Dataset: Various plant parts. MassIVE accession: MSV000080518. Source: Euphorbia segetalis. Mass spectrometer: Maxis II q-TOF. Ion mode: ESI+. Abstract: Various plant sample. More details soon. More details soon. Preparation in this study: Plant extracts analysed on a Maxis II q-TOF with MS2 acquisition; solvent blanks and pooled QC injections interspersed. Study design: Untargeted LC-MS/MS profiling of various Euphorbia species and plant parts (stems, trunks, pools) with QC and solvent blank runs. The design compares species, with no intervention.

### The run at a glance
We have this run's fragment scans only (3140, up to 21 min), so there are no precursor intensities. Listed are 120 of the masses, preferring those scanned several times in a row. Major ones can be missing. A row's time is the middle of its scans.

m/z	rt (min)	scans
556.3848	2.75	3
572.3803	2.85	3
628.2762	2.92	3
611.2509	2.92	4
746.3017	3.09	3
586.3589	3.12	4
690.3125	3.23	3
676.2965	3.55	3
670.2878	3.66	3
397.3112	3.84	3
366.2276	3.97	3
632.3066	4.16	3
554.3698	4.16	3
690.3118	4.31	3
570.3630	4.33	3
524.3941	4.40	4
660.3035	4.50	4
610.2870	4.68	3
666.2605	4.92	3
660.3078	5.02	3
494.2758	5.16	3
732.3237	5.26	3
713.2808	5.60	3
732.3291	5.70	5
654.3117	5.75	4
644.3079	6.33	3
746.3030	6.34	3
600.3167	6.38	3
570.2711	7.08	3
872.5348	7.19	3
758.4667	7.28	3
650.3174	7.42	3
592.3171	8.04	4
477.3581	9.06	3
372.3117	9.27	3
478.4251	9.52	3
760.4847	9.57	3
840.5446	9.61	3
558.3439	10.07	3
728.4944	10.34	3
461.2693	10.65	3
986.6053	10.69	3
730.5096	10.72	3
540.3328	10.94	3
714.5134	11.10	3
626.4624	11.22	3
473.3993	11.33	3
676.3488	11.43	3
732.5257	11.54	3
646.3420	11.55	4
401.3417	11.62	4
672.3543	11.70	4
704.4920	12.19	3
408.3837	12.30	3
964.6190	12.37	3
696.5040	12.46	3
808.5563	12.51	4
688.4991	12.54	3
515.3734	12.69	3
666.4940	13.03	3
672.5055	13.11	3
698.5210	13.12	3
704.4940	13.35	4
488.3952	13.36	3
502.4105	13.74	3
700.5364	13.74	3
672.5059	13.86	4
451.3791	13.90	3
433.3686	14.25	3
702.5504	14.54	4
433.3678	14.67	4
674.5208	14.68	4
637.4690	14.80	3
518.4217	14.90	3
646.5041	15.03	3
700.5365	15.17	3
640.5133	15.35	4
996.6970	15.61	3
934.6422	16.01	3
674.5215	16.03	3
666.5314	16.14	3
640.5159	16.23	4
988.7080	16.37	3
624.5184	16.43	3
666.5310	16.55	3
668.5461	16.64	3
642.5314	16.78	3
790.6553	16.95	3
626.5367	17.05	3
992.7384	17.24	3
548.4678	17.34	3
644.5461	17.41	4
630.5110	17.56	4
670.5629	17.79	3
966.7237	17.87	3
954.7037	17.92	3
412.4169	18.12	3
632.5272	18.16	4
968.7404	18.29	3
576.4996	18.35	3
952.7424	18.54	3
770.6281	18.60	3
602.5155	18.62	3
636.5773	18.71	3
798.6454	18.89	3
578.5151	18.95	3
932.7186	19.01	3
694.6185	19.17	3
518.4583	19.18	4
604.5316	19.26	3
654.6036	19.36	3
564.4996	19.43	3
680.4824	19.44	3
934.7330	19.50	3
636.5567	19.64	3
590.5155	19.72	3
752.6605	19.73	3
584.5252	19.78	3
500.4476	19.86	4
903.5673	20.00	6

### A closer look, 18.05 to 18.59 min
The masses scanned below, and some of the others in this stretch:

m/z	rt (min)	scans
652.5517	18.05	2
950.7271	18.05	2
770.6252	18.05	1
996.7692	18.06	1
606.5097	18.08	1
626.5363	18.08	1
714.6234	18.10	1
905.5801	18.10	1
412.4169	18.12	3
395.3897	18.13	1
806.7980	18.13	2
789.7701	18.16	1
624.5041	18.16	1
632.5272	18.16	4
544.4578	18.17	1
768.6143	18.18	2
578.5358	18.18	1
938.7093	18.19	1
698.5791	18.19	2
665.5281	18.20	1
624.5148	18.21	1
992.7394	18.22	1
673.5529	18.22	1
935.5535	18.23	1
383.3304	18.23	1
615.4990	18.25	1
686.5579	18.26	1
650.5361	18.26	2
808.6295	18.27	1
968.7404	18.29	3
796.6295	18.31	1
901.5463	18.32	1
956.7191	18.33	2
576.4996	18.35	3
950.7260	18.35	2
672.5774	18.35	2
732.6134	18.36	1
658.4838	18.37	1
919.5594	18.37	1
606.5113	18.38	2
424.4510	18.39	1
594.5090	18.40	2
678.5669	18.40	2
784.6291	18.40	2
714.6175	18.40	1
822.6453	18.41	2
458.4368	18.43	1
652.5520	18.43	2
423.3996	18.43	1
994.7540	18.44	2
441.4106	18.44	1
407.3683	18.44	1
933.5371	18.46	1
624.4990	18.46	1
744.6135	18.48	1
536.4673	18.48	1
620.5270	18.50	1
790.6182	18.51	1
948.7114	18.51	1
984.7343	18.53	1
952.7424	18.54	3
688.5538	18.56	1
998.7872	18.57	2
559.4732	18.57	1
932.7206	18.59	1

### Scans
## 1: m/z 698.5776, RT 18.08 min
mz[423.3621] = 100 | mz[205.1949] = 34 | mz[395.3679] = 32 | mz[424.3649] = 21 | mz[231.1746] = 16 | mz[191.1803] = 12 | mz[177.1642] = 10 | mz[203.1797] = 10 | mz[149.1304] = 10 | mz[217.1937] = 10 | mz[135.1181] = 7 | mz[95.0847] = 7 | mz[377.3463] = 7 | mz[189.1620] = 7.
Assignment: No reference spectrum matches. No formula scored well. By mass alone: 95.0847 C7H11+.

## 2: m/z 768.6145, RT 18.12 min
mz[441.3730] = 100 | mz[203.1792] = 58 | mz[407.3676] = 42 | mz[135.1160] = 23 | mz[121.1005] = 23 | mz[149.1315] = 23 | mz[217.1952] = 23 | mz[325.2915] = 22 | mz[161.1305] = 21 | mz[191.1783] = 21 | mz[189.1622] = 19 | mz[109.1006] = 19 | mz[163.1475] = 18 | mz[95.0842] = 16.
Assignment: C48H82NO6+; most likely C48H78O6 as [M+NH4]+. No structure assigned. (p = 0.87).
Fragment ions: 109.1006 = C8H13+ | 135.1160 = C10H15+ | 149.1315 = C11H17+ | 163.1475 = C12H19+ | 191.1783 = C14H23+ | 203.1792 = C15H23+ | 217.1952 = C16H25+ | 407.3676 = C30H47+ | 441.3730 = C30H49O2+

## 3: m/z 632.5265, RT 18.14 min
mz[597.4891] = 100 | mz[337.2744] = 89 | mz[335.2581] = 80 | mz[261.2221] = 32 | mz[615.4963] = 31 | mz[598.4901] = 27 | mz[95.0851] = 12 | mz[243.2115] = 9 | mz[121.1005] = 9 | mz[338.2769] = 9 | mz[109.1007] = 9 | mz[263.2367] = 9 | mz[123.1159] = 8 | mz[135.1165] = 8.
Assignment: Fragments are those of a diacylglycerol. Mass fits DG 18:2_18:3, C39H66O5, as [M+NH4]+.
Fragment ions: 95.0851 = C7H11+ | 109.1007 = C8H13+ | 123.1159 = C9H15+ | 135.1165 = C10H15+ | 263.2367 = C18H31O+ | 335.2581 = C21H35O3+ | 337.2744 = C21H37O3+ | 597.4891 = C39H65O4+ (loss of H2O + NH3) | 615.4963 = C39H67O5+ (loss of NH3)

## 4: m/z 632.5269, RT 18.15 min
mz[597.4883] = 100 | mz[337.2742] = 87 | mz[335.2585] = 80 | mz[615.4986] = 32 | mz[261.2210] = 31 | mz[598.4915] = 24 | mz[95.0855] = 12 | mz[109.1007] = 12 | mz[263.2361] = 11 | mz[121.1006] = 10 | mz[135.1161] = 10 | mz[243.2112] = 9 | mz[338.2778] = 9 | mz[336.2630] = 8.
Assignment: Level 3: DG 18:2_18:3 | C39H66O5 | [M+NH4]+.
Fragment ions: 95.0855 = C7H11+ | 109.1007 = C8H13+ | 135.1161 = C10H15+ | 243.2112 = C18H27+ | 261.2210 = C18H29O+ | 263.2361 = C18H31O+ | 335.2585 = C21H35O3+ | 337.2742 = C21H37O3+ | 597.4883 = C39H65O4+ (loss of H2O + NH3) | 615.4986 = C39H67O5+ (loss of NH3)

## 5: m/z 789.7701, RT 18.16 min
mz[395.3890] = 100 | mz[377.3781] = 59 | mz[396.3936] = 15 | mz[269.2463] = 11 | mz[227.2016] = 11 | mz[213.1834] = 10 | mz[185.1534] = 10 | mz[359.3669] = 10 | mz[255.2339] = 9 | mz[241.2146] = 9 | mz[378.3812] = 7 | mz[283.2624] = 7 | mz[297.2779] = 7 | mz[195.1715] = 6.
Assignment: Possibly a dimer of the ion at 395.3890. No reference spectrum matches. No formula scored well.

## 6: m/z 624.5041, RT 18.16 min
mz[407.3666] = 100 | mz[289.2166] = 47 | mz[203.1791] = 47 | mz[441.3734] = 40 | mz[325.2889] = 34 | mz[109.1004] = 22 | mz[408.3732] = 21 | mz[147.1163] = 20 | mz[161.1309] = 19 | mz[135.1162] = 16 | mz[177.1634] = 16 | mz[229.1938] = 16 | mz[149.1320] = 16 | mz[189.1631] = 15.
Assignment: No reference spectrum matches. No formula scored well. By mass alone: 149.1320 C11H17+, 147.1163 C11H15+, 135.1162 C10H15+, 109.1004 C8H13+.

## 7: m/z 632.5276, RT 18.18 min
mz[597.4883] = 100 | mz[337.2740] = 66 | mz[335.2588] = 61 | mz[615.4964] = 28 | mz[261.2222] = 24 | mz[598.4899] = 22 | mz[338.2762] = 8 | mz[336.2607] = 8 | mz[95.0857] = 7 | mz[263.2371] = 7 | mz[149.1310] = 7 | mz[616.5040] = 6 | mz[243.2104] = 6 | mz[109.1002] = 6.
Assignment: Level 3: DG 18:2_18:3 | C39H66O5 | [M+NH4]+.
Fragment ions: 95.0857 = C7H11+ | 109.1002 = C8H13+ | 243.2104 = C18H27+ | 263.2371 = C18H31O+ | 335.2588 = C21H35O3+ | 337.2740 = C21H37O3+ | 597.4883 = C39H65O4+ (loss of H2O + NH3) | 615.4964 = C39H67O5+ (loss of NH3)

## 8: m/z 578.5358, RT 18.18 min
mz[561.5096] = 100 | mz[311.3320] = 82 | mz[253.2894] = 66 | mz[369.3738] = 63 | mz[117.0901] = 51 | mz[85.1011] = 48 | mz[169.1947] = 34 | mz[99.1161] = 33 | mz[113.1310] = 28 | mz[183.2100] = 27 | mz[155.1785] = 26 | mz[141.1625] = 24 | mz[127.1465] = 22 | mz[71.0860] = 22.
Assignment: C33H72NO6+; most likely C33H68O6 as [M+NH4]+. No structure assigned. (p = 0.92). Likely class: Organooxygen compounds.
Chance of each structure for C33H68O6 [M+NH4]+: CCCCCCCCCCCCCCCCCCOCC(C)OCC(C)OCC(C)OCC(C)OCC(C)O: 0.10 | something else: 0.90
Fragment ions: 71.0860 = C5H11+ | 85.1011 = C6H13+ | 99.1161 = C7H15+ | 117.0901 = C6H13O2+ | 141.1625 = C10H21+ | 155.1785 = C11H23+ | 169.1947 = C12H25+ | 183.2100 = C13H27+ | 253.2894 = C18H37+ | 561.5096 = C33H69O6+ (loss of NH3)

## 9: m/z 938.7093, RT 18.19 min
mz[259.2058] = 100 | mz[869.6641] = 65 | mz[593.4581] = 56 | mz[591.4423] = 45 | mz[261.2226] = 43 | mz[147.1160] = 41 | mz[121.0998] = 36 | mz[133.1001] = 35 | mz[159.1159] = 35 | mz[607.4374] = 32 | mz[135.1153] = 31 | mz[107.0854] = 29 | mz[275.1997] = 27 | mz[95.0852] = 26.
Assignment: Best ion formula, uncertain: C57H96NO9+. (p = 0.53).
Fragment ions: 95.0852 = C7H11+ | 107.0854 = C8H11+ | 147.1160 = C11H15+ | 159.1159 = C12H15+ | 259.2058 = C18H27O+ | 275.1997 = C18H27O2+ | 591.4423 = C32H63O9+ | 593.4581 = C32H65O9+

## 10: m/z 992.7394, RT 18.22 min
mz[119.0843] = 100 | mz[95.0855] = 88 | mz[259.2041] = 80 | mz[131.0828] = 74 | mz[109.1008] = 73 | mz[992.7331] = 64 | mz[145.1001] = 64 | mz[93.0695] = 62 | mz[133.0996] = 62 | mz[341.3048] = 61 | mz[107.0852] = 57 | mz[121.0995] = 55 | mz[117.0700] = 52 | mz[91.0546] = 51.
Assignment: Best ion formula, uncertain: C57H102NO12+. (p = 0.74).
Fragment ions: 91.0546 = C7H7+ | 93.0695 = C7H9+ | 95.0855 = C7H11+ | 107.0852 = C8H11+ | 109.1008 = C8H13+ | 117.0700 = C9H9+ | 119.0843 = C9H11+ | 145.1001 = C11H13+ | 259.2041 = C18H27O+ | 341.3048 = C21H41O3+ | 992.7331 = C57H102NO12+ (precursor)

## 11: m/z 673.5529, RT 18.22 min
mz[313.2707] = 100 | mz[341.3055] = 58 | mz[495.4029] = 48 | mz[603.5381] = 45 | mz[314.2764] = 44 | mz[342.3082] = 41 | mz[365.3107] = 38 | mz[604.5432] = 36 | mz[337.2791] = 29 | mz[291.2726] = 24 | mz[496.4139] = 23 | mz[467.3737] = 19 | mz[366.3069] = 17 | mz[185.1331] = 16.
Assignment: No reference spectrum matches. No formula scored well.

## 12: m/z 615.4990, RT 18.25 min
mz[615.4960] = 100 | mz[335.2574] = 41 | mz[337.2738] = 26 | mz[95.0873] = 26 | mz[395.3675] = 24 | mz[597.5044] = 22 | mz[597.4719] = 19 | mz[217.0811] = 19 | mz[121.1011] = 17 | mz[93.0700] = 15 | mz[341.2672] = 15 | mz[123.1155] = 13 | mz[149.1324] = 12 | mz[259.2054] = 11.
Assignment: Composition C39H67O5+; not identified further.

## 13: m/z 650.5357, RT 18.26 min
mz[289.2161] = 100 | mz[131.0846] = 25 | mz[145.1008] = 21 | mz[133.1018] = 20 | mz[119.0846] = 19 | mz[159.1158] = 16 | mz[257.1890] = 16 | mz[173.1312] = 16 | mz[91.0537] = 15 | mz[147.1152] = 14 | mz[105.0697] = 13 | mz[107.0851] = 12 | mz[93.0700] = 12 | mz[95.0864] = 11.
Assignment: C39H72NO6+; most likely C39H68O6 as [M+NH4]+. No structure assigned. (p = 0.82).
Fragment ions: 91.0537 = C7H7+ | 93.0700 = C7H9+ | 105.0697 = C8H9+ | 107.0851 = C8H11+ | 119.0846 = C9H11+ | 131.0846 = C10H11+ | 145.1008 = C11H13+ | 159.1158 = C12H15+ | 173.1312 = C13H17+ | 257.1890 = C18H25O+ | 289.2161 = C19H29O2+

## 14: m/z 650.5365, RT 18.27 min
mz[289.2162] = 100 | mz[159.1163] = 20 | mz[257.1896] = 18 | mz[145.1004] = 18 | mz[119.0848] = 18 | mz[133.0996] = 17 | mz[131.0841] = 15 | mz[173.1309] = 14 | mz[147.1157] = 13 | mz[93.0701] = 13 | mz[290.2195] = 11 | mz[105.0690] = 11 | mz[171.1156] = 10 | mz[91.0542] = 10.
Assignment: C39H72NO6+; most likely C39H68O6 as [M+NH4]+. No structure assigned. (p = 0.82).
Fragment ions: 91.0542 = C7H7+ | 93.0701 = C7H9+ | 105.0690 = C8H9+ | 119.0848 = C9H11+ | 145.1004 = C11H13+ | 147.1157 = C11H15+ | 159.1163 = C12H15+ | 171.1156 = C13H15+ | 257.1896 = C18H25O+ | 289.2162 = C19H29O2+

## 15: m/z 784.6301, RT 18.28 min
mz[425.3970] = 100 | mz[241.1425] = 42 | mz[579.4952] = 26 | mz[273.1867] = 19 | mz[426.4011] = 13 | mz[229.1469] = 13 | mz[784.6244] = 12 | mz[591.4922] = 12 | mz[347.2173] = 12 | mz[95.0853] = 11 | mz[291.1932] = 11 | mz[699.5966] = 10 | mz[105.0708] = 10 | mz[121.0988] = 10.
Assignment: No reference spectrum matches. No formula scored well. By mass alone: 95.0853 C7H11+.

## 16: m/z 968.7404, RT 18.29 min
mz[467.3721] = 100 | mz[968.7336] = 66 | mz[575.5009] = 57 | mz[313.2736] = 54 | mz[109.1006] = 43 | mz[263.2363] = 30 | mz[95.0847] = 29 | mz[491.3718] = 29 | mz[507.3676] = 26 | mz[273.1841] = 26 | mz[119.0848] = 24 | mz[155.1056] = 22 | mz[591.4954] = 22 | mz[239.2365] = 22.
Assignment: Best ion formula, uncertain: C55H102NO12+. (p = 0.72).
Fragment ions: 95.0847 = C7H11+ | 109.1006 = C8H13+ | 119.0848 = C9H11+ | 155.1056 = C9H15O2+ | 239.2365 = C16H31O+ | 263.2363 = C18H31O+ | 273.1841 = C18H25O2+ | 313.2736 = C19H37O3+ | 467.3721 = C28H51O5+ | 491.3718 = C30H51O5+ | 507.3676 = C30H51O6+ | 575.5009 = C37H67O4+ | 591.4954 = C37H67O5+ | 968.7336 = C55H102NO12+ (precursor)

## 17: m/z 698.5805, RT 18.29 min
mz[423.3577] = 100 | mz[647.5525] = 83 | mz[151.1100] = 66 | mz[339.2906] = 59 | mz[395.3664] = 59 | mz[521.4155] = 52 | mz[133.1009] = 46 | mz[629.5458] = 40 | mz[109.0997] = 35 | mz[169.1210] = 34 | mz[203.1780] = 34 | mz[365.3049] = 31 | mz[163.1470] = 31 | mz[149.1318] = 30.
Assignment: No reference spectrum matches. No formula scored well. By mass alone: 163.1470 C12H19+, 149.1318 C11H17+.

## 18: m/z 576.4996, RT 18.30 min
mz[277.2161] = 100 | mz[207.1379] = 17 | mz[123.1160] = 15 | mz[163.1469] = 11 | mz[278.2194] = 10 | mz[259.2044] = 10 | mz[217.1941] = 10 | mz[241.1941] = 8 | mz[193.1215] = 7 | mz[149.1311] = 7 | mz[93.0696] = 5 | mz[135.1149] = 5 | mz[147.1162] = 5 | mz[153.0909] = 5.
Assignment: C36H66NO4+; most likely C36H62O4 as [M+NH4]+. No structure assigned. (p = 0.99). Likely class: Fatty Acyls.
Fragment ions: 93.0696 = C7H9+ | 123.1160 = C9H15+ | 147.1162 = C11H15+ | 149.1311 = C11H17+ | 153.0909 = C9H13O2+ | 163.1469 = C12H19+ | 193.1215 = C12H17O2+ | 207.1379 = C13H19O2+ | 217.1941 = C16H25+ | 241.1941 = C18H25+ | 259.2044 = C18H27O+ | 277.2161 = C18H29O2+

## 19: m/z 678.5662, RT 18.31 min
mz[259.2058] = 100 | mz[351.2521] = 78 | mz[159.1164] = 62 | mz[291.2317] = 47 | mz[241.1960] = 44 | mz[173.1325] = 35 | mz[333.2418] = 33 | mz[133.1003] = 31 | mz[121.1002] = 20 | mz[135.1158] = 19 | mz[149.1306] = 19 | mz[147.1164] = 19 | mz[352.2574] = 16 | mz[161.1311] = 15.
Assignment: Best ion formula, uncertain: C41H76NO6+.
Fragment ions: 135.1158 = C10H15+ | 147.1164 = C11H15+ | 159.1164 = C12H15+ | 161.1311 = C12H17+ | 173.1325 = C13H17+ | 259.2058 = C18H27O+ | 291.2317 = C19H31O2+ | 333.2418 = C21H33O3+ | 351.2521 = C21H35O4+

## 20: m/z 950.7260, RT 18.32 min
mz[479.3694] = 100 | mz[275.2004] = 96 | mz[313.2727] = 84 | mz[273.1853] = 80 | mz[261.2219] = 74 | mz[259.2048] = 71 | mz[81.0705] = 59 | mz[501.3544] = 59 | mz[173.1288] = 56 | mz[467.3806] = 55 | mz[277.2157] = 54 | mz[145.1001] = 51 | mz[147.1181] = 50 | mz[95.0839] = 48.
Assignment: Best ion formula, uncertain: C55H100NO11+. This ion alone may not settle the call. (p = 0.55).
Fragment ions: 81.0705 = C6H9+ | 145.1001 = C11H13+ | 259.2048 = C18H27O+ | 261.2219 = C18H29O+ | 273.1853 = C18H25O2+ | 275.2004 = C18H27O2+ | 277.2157 = C18H29O2+ | 313.2727 = C19H37O3+ | 501.3544 = C31H49O5+

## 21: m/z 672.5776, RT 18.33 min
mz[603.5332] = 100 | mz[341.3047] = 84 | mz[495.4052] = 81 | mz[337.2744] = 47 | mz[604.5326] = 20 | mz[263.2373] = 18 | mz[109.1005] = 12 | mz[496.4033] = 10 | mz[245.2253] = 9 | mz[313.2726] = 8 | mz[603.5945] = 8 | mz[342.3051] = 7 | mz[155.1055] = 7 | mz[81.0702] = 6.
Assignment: Composition C39H78NO7+; not identified further.

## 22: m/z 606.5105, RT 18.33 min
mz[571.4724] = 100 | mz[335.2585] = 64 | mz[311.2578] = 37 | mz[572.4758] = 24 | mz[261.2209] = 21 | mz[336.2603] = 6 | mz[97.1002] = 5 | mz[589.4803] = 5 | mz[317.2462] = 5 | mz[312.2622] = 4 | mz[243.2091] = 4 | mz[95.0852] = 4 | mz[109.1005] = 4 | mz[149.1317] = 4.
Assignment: DG 16:1_18:3, C37H64O5, [M+NH4]+; diacylglycerol by its class-specific fragments.
Fragment ions: 97.1002 = C7H13+ | 243.2091 = C18H27+ | 261.2209 = C18H29O+ | 311.2578 = C19H35O3+ | 317.2462 = C21H33O2+ | 335.2585 = C21H35O3+ | 571.4724 = C37H63O4+ (loss of H2O + NH3) | 589.4803 = C37H65O5+ (loss of NH3)

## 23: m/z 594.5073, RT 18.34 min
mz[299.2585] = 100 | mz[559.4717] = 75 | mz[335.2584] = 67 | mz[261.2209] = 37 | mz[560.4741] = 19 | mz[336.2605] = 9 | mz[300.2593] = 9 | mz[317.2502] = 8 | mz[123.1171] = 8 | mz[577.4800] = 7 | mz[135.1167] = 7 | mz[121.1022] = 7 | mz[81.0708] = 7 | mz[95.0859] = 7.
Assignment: [M+NH4]+ of DG 15:0_18:3, C36H64O5 (rule-based lipid annotation).
Fragment ions: 95.0859 = C7H11+ | 123.1171 = C9H15+ | 135.1167 = C10H15+ | 261.2209 = C18H29O+ | 299.2585 = C18H35O3+ | 335.2584 = C21H35O3+ | 559.4717 = C36H63O4+ (loss of H2O + NH3) | 577.4800 = C36H65O5+ (loss of NH3)

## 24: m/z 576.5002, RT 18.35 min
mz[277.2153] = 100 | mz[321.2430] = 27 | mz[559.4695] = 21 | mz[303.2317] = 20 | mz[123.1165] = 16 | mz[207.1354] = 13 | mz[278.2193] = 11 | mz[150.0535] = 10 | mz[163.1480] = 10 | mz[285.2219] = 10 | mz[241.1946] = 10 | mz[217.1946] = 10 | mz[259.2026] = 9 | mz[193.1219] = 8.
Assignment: C36H66NO4+; most likely C36H62O4 as [M+NH4]+. No structure assigned. (p = 0.95). Likely class: Fatty Acyls.
Fragment ions: 123.1165 = C9H15+ | 163.1480 = C12H19+ | 193.1219 = C12H17O2+ | 217.1946 = C16H25+ | 241.1946 = C18H25+ | 277.2153 = C18H29O2+ | 285.2219 = C20H29O+ | 303.2317 = C20H31O2+ | 321.2430 = C20H33O3+ | 559.4695 = C36H63O4+ (loss of NH3)

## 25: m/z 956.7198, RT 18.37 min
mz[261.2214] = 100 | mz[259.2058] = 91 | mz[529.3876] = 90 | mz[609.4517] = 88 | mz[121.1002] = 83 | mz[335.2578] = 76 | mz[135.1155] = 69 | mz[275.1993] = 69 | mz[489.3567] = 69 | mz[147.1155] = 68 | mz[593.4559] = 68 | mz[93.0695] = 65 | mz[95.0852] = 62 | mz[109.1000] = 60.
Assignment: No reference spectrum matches. No formula scored well. By mass alone: 95.0852 C7H11+, 93.0695 C7H9+.

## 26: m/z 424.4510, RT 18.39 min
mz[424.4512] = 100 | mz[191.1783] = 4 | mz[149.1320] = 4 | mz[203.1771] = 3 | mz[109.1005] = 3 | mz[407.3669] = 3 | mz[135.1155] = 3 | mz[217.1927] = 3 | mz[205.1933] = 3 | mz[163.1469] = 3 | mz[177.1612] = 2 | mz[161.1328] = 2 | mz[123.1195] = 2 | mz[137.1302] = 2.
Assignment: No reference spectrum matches. No formula scored well. By mass alone: 161.1328 C12H17+, 149.1320 C11H17+, 109.1005 C8H13+.

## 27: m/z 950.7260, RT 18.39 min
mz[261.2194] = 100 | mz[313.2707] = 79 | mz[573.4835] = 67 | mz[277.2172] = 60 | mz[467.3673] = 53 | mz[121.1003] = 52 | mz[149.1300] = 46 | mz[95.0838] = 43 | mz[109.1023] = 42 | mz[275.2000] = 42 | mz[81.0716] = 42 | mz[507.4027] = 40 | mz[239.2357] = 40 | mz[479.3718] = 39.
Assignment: Best ion formula, uncertain: C55H100NO11+. This ion alone may not settle the call.

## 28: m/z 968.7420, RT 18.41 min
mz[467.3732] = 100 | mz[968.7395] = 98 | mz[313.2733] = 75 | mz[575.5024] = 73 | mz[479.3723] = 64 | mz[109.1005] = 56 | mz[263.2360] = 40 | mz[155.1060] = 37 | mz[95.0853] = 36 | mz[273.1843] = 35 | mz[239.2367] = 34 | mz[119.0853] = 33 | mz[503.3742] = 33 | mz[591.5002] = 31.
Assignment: Best ion formula, uncertain: C55H102NO12+. (p = 0.72).
Fragment ions: 95.0853 = C7H11+ | 109.1005 = C8H13+ | 119.0853 = C9H11+ | 155.1060 = C9H15O2+ | 239.2367 = C16H31O+ | 263.2360 = C18H31O+ | 273.1843 = C18H25O2+ | 313.2733 = C19H37O3+ | 467.3732 = C28H51O5+ | 479.3723 = C29H51O5+ | 575.5024 = C37H67O4+ | 968.7395 = C55H102NO12+ (precursor)

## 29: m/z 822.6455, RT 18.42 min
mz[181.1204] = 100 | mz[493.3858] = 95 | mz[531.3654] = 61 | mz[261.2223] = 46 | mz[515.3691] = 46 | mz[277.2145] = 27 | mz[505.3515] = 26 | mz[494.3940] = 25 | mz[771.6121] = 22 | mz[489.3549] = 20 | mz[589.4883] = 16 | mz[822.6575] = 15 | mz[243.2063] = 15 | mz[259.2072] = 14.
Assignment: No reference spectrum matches. No formula scored well.

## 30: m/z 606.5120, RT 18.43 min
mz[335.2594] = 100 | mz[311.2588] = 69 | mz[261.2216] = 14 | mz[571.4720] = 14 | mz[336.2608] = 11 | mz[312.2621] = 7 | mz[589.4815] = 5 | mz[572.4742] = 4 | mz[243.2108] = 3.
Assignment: diacylglycerol; DG 16:1_18:3; C37H64O5; [M+NH4]+.
Fragment ions: 261.2216 = C18H29O+ | 311.2588 = C19H35O3+ | 571.4720 = C37H63O4+ (loss of H2O + NH3) | 589.4815 = C37H65O5+ (loss of NH3)

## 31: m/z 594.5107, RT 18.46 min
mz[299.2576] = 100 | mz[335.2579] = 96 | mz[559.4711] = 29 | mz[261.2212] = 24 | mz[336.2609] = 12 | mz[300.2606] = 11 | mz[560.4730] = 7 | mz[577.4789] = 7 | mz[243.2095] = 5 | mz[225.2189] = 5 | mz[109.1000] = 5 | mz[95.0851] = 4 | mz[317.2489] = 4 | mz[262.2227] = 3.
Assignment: diacylglycerol; DG 15:0_18:3; C36H64O5; [M+NH4]+.
Fragment ions: 95.0851 = C7H11+ | 109.1000 = C8H13+ | 243.2095 = C18H27+ | 261.2212 = C18H29O+ | 299.2576 = C18H35O3+ | 335.2579 = C21H35O3+ | 559.4711 = C36H63O4+ (loss of H2O + NH3) | 577.4789 = C36H65O5+ (loss of NH3)

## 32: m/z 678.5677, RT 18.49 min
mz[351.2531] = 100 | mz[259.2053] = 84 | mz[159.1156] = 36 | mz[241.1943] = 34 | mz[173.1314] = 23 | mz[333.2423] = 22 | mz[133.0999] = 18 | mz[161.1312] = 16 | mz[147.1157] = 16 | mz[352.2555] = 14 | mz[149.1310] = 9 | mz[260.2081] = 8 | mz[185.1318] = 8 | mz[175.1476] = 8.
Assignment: Best ion formula, uncertain: C41H76NO6+.
Fragment ions: 147.1157 = C11H15+ | 159.1156 = C12H15+ | 161.1312 = C12H17+ | 173.1314 = C13H17+ | 175.1476 = C13H19+ | 185.1318 = C14H17+ | 241.1943 = C18H25+ | 259.2053 = C18H27O+ | 333.2423 = C21H33O3+ | 351.2531 = C21H35O4+

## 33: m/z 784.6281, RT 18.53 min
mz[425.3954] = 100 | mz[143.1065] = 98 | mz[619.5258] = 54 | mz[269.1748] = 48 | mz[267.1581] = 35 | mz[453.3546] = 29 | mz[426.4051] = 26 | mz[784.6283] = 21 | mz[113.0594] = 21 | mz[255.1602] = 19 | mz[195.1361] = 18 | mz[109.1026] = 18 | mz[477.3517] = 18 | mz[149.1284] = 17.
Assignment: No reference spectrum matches. No formula scored well. By mass alone: 149.1284 C6H17N2O2+, 143.1065 C8H15O2+, 113.0594 C6H9O2+.

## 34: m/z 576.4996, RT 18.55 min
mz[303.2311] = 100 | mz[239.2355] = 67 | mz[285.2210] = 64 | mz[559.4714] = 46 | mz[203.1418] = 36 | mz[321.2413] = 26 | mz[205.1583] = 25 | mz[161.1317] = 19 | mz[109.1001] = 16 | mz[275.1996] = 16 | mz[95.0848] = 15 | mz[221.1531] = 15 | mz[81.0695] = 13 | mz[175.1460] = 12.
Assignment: Best ion formula, uncertain: C36H66NO4+. (p = 0.81).
Fragment ions: 81.0695 = C6H9+ | 95.0848 = C7H11+ | 109.1001 = C8H13+ | 161.1317 = C12H17+ | 203.1418 = C14H19O+ | 205.1583 = C14H21O+ | 221.1531 = C14H21O2+ | 239.2355 = C16H31O+ | 275.1996 = C18H27O2+ | 285.2210 = C20H29O+ | 303.2311 = C20H31O2+ | 321.2413 = C20H33O3+ | 559.4714 = C36H63O4+ (loss of NH3)

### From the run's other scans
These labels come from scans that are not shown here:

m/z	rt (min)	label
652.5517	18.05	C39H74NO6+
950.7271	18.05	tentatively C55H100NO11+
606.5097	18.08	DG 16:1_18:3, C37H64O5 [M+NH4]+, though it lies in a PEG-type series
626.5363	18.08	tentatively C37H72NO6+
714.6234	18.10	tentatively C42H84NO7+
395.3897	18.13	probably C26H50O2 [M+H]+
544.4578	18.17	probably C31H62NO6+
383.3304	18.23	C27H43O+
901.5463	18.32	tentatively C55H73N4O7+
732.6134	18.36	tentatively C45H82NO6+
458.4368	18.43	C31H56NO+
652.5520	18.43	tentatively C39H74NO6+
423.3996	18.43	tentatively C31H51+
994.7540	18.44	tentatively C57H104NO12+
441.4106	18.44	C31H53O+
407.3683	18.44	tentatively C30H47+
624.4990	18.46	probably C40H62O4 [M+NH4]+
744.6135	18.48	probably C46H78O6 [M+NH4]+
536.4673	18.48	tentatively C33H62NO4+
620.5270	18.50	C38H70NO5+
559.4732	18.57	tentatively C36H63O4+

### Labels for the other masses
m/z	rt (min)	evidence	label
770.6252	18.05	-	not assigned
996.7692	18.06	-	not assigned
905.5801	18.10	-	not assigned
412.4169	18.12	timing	probably [M+NH4]+ of the molecule that gives 395.3897 (C26H50O2)
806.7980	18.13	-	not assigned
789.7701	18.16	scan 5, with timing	probably [2M+H]+ of the molecule that gives 395.3897 (C26H50O2)
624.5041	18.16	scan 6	not assigned
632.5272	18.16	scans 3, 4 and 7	DG 18:2_18:3, C39H66O5 [M+NH4]+
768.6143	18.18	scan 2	probably C48H78O6 [M+NH4]+
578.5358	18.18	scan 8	probably C33H68O6 [M+NH4]+
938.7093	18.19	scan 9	tentatively C57H96NO9+
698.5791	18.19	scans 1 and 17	not assigned
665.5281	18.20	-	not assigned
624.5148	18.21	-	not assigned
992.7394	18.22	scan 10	tentatively C57H102NO12+
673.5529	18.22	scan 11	not assigned
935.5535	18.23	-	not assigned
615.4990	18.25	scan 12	probably C39H67O5+
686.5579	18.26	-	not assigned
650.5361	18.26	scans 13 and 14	probably C39H68O6 [M+NH4]+, in a PEG-type series, so probably a contaminant
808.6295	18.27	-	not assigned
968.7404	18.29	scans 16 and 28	tentatively C55H102NO12+
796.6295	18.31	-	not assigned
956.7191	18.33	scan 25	not assigned
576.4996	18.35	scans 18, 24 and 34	probably C36H62O4 [M+NH4]+
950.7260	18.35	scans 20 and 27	tentatively C55H100NO11+
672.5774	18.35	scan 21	probably C39H78NO7+
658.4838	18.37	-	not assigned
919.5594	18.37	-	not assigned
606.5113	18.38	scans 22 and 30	DG 16:1_18:3, C37H64O5 [M+NH4]+, though it lies in a PEG-type series
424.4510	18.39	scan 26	not assigned
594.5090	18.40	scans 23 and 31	DG 15:0_18:3, C36H64O5 [M+NH4]+
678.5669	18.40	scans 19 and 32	tentatively C41H76NO6+
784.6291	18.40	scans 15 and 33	not assigned
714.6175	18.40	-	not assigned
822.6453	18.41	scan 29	not assigned
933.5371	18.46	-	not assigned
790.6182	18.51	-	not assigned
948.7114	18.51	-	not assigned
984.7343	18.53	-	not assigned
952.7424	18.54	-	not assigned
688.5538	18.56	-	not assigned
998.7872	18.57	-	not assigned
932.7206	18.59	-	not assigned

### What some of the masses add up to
- At 18.13 min, 3 masses probably come from one molecule, C26H50O2: 395.3897 [M+H]+, 412.4169 [M+NH4]+ and 789.7701 [2M+H]+.